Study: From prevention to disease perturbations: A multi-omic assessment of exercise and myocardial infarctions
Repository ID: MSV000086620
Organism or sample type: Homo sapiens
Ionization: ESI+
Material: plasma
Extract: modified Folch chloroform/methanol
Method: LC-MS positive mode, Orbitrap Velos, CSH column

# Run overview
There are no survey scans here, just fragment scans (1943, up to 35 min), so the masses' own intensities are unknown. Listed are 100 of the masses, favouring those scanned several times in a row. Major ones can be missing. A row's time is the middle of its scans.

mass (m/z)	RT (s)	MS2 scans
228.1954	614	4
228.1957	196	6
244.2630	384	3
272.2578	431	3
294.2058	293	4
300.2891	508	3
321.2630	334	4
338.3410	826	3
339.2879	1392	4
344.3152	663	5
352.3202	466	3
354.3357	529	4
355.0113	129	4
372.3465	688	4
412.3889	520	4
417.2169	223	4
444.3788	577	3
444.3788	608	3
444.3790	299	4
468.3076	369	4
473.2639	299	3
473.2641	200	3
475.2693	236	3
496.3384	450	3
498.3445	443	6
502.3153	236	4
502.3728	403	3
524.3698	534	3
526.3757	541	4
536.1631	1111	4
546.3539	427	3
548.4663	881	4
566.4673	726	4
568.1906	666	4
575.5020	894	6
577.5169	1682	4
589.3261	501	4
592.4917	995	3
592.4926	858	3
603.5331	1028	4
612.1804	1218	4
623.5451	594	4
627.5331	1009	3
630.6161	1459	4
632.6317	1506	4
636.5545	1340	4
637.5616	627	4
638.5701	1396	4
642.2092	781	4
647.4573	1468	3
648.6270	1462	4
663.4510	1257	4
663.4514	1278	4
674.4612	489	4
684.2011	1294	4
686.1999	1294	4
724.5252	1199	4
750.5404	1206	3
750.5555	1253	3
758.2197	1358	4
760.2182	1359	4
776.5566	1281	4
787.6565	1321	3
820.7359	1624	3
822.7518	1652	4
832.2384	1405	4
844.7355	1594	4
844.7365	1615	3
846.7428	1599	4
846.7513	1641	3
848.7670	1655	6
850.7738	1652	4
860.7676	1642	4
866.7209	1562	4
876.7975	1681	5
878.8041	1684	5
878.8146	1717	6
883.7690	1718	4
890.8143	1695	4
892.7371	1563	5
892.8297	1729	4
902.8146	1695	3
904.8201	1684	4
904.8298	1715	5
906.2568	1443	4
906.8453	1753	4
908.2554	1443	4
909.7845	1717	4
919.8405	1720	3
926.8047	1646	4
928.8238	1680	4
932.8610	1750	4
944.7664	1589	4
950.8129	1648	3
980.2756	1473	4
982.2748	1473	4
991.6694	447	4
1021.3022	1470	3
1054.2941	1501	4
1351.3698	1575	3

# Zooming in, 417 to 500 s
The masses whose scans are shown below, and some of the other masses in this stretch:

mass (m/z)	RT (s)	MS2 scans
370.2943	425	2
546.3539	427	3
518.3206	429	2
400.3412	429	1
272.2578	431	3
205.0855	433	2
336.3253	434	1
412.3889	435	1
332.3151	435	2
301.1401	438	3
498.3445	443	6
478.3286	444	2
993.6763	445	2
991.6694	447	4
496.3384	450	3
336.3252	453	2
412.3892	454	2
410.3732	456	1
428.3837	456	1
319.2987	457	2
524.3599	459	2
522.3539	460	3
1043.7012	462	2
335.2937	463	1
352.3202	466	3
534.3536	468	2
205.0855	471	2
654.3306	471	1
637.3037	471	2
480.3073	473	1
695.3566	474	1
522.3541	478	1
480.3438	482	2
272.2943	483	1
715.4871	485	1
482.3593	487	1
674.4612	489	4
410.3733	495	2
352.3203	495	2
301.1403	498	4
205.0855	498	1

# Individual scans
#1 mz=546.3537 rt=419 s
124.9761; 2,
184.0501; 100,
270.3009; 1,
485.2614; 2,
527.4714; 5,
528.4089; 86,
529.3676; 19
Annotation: Ion formula probably C28H53NO7P+. A better scan would help confirm this. Much of the strong signal is not assigned to this ion.

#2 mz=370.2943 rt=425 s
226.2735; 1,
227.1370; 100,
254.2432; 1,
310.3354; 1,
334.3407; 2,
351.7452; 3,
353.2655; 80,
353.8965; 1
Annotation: Ion formula probably C21H40NO4+. A better scan would help confirm this. Much of the strong signal is not assigned to this ion.

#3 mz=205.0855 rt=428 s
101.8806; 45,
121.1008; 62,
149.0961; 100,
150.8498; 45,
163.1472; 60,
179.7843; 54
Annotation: Ion formula probably C12H13O3+.

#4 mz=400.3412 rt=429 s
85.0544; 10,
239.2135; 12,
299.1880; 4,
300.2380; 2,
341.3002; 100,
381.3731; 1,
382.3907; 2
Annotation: Ion formula probably C23H46NO4+. A better scan would help confirm this. Much of the strong signal is not assigned to this ion.

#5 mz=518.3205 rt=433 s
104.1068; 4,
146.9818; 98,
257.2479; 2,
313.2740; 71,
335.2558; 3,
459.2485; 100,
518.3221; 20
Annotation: Tentatively the lipid LPC 16:0 (C24H50NO7P, [M+Na]+).
Assigned peaks: 518.3221: precursor; 459.2485: C21H41NaO7P+; 313.2740: C19H37O3+; 146.9818: C2H5NaO4P+; 104.1068: C5H14NO+

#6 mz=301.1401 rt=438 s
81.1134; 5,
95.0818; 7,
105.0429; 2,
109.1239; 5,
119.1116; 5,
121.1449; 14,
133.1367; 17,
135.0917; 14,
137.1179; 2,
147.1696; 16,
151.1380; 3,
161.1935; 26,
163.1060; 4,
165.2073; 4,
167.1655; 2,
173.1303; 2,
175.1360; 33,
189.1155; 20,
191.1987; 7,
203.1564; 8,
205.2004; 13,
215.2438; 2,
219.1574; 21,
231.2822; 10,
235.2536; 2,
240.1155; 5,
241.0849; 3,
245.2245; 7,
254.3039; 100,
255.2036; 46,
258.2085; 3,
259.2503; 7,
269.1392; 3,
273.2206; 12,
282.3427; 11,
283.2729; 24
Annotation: Ion formula C16H22NaO4+; adduct and structure open. A better scan would help confirm this. Much of the strong signal is not assigned to this ion.

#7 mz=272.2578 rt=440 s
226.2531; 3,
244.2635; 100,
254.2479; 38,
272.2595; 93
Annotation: C16H34NO2+; most likely C16H33NO2 as [M+H]+. No structure assigned.
Assigned peaks: 272.2595: precursor; 254.2479: C16H32NO+; 244.2635: C15H34NO+

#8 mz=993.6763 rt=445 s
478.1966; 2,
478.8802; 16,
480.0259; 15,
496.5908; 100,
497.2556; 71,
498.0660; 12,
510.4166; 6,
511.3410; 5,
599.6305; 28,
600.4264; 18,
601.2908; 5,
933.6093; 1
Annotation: Ion formula probably C48H101N2O14P2+. The selected precursor is its M+2 isotope peak.

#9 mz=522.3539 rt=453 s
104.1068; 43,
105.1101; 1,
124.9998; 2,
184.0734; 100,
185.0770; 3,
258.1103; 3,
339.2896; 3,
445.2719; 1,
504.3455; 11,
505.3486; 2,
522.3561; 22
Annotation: Fragments are those of a lysophosphatidylcholine. Mass fits LPC 18:1, C26H52NO7P, as [M+H]+.
Assigned peaks: 522.3561: precursor; 504.3455: C26H51NO6P+; 184.0734: C5H15NO4P+; 104.1068: C5H14NO+

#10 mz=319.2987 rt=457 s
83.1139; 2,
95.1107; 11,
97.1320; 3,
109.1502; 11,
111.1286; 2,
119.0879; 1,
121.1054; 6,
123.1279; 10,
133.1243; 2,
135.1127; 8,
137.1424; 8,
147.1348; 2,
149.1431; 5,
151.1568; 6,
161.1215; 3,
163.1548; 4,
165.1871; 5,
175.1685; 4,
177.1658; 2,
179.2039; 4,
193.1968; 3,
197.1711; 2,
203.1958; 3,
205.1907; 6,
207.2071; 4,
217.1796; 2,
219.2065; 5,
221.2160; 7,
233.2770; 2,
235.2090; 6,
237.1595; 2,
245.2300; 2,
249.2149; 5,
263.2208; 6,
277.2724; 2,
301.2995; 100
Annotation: Ion formula C22H39O+; adduct and structure open. A better scan would help confirm this. Much of the strong signal is not assigned to this ion.

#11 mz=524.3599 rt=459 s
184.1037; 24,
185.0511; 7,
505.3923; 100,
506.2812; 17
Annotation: Ion formula probably C26H53NO7P+. The selected precursor is its M+2 isotope peak.

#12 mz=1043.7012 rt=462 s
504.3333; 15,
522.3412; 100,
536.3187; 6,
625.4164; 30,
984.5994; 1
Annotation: Appears at about the same time as scan 9, and together they fit one molecule, C26H52NO7P, as [M+H]+ there and [2M+H]+ here. That would make the ion C52H105N2O14P2+.

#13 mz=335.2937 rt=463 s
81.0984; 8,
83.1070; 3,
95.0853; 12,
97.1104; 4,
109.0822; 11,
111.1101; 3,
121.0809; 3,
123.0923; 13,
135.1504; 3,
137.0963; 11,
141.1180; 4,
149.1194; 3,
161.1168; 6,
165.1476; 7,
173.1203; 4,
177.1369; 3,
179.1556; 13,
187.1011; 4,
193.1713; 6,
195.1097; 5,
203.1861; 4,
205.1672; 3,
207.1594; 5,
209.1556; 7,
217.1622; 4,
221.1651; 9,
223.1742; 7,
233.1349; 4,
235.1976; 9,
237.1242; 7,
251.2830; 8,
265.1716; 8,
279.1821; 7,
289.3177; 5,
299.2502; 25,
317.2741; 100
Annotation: Ion formula C22H39O2+; adduct and structure open. A better scan would help confirm this. Much of the strong signal is not assigned to this ion.

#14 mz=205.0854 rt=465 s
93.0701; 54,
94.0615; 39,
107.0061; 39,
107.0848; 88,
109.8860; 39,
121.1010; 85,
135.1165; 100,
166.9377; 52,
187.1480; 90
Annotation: Ion formula probably C12H13O3+. The call may need more than this one scan.

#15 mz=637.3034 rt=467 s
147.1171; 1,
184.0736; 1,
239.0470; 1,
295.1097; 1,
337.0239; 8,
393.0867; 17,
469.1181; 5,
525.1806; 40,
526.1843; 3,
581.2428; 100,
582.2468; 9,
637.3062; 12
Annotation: Ion formula probably C33H51O8P2+.
Possible structures for C33H50O8P2 [M+H]+ (probability): CC(C)(C)c1ccc(OP2(=O)OCC3(CO2)COP(=O)(Oc2ccc(C(C)(C)C)cc2C(C)(C)C)OC3)c(C(C)(C)C)c1 (0.47); not listed (0.53)
Assigned peaks: 637.3062: precursor; 581.2428: C29H43O8P2+; 525.1806: C25H35O8P2+; 469.1181: C21H27O8P2+; 393.0867: C15H23O8P2+; 337.0239: C11H15O8P2+

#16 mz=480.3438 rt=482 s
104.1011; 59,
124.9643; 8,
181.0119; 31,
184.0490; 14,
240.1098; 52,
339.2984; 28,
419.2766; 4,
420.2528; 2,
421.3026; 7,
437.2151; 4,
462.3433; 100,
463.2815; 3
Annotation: Ion formula probably C24H51NO6P+. A better scan would help confirm this.

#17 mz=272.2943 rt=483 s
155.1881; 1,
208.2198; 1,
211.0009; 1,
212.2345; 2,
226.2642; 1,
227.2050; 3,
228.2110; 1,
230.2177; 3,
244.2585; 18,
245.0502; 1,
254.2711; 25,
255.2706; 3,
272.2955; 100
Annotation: Ion formula probably C17H38NO+. A better scan would help confirm this.

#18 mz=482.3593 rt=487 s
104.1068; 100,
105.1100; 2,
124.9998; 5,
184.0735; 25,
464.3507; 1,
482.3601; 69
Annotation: Probably LPC O-16:0, C24H52NO6P, as [M+H]+.
Assigned peaks: 482.3601: precursor; 184.0735: C5H15NO4P+; 124.9998: C2H6O4P+; 104.1068: C5H14NO+

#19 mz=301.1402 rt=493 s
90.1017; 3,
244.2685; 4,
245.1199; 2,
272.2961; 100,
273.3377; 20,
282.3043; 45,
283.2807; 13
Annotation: Ion formula C16H22NaO4+; adduct and structure open. Another ion of the same compound would help confirm this. Much of the strong signal is not assigned to this ion.

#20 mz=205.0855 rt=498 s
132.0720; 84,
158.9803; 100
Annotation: Ion formula probably C12H13O3+. A better scan would help confirm this.

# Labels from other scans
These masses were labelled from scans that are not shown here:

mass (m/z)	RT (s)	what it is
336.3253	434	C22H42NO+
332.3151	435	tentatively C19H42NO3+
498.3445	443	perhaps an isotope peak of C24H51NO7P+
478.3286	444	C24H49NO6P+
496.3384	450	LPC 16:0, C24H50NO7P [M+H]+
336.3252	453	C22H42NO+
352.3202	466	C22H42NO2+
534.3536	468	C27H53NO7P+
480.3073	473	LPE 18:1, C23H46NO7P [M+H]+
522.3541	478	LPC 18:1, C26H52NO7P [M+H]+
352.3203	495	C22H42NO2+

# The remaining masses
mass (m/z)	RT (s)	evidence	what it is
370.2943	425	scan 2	tentatively C21H40NO4+ (the spectrum may be mixed), in a PEG-type series, so probably a contaminant
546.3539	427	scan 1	tentatively C28H53NO7P+ (the spectrum may be mixed)
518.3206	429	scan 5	tentatively LPC 16:0, C24H50NO7P [M+Na]+
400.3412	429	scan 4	tentatively C23H46NO4+ (the spectrum may be mixed)
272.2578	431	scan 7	probably C16H33NO2 [M+H]+
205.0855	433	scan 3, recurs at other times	tentatively C12H13O3+ (perhaps background, or a peak's tail)
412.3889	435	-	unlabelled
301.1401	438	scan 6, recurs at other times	probably C16H22NaO4+ (the spectrum may be mixed) (perhaps background, or a peak's tail)
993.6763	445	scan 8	perhaps an isotope peak of C48H101N2O14P2+
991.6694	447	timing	probably [2M+H]+ of the molecule that gives 496.3384 (LPC 16:0)
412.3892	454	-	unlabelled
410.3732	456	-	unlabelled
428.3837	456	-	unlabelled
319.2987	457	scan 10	probably C22H39O+ (the spectrum may be mixed)
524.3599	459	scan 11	perhaps an isotope peak of C26H53NO7P+
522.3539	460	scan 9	LPC 18:1, C26H52NO7P [M+H]+
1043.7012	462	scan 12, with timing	probably [2M+H]+ of the molecule that gives 522.3539 (LPC 18:1)
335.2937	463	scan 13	probably C22H39O2+ (the spectrum may be mixed)
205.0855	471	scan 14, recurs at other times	tentatively C12H13O3+ (perhaps background, or a peak's tail)
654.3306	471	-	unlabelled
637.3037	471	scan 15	tentatively C33H51O8P2+
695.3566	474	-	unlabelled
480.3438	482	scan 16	tentatively C24H51NO6P+
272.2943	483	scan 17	tentatively C17H38NO+
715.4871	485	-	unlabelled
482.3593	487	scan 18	likely LPC O-16:0, C24H52NO6P [M+H]+
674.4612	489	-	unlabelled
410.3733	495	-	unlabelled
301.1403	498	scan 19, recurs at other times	probably C16H22NaO4+ (the spectrum may be mixed) (perhaps background, or a peak's tail)
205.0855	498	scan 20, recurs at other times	tentatively C12H13O3+ (perhaps background, or a peak's tail)

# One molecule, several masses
- At 450 s, 2 masses probably come from one molecule, LPC 16:0 (C24H50NO7P): 496.3384 [M+H]+ and 991.6694 [2M+H]+.
- At 460 s, 2 masses probably come from one molecule, LPC 18:1 (C26H52NO7P): 522.3539 [M+H]+ and 1043.7012 [2M+H]+.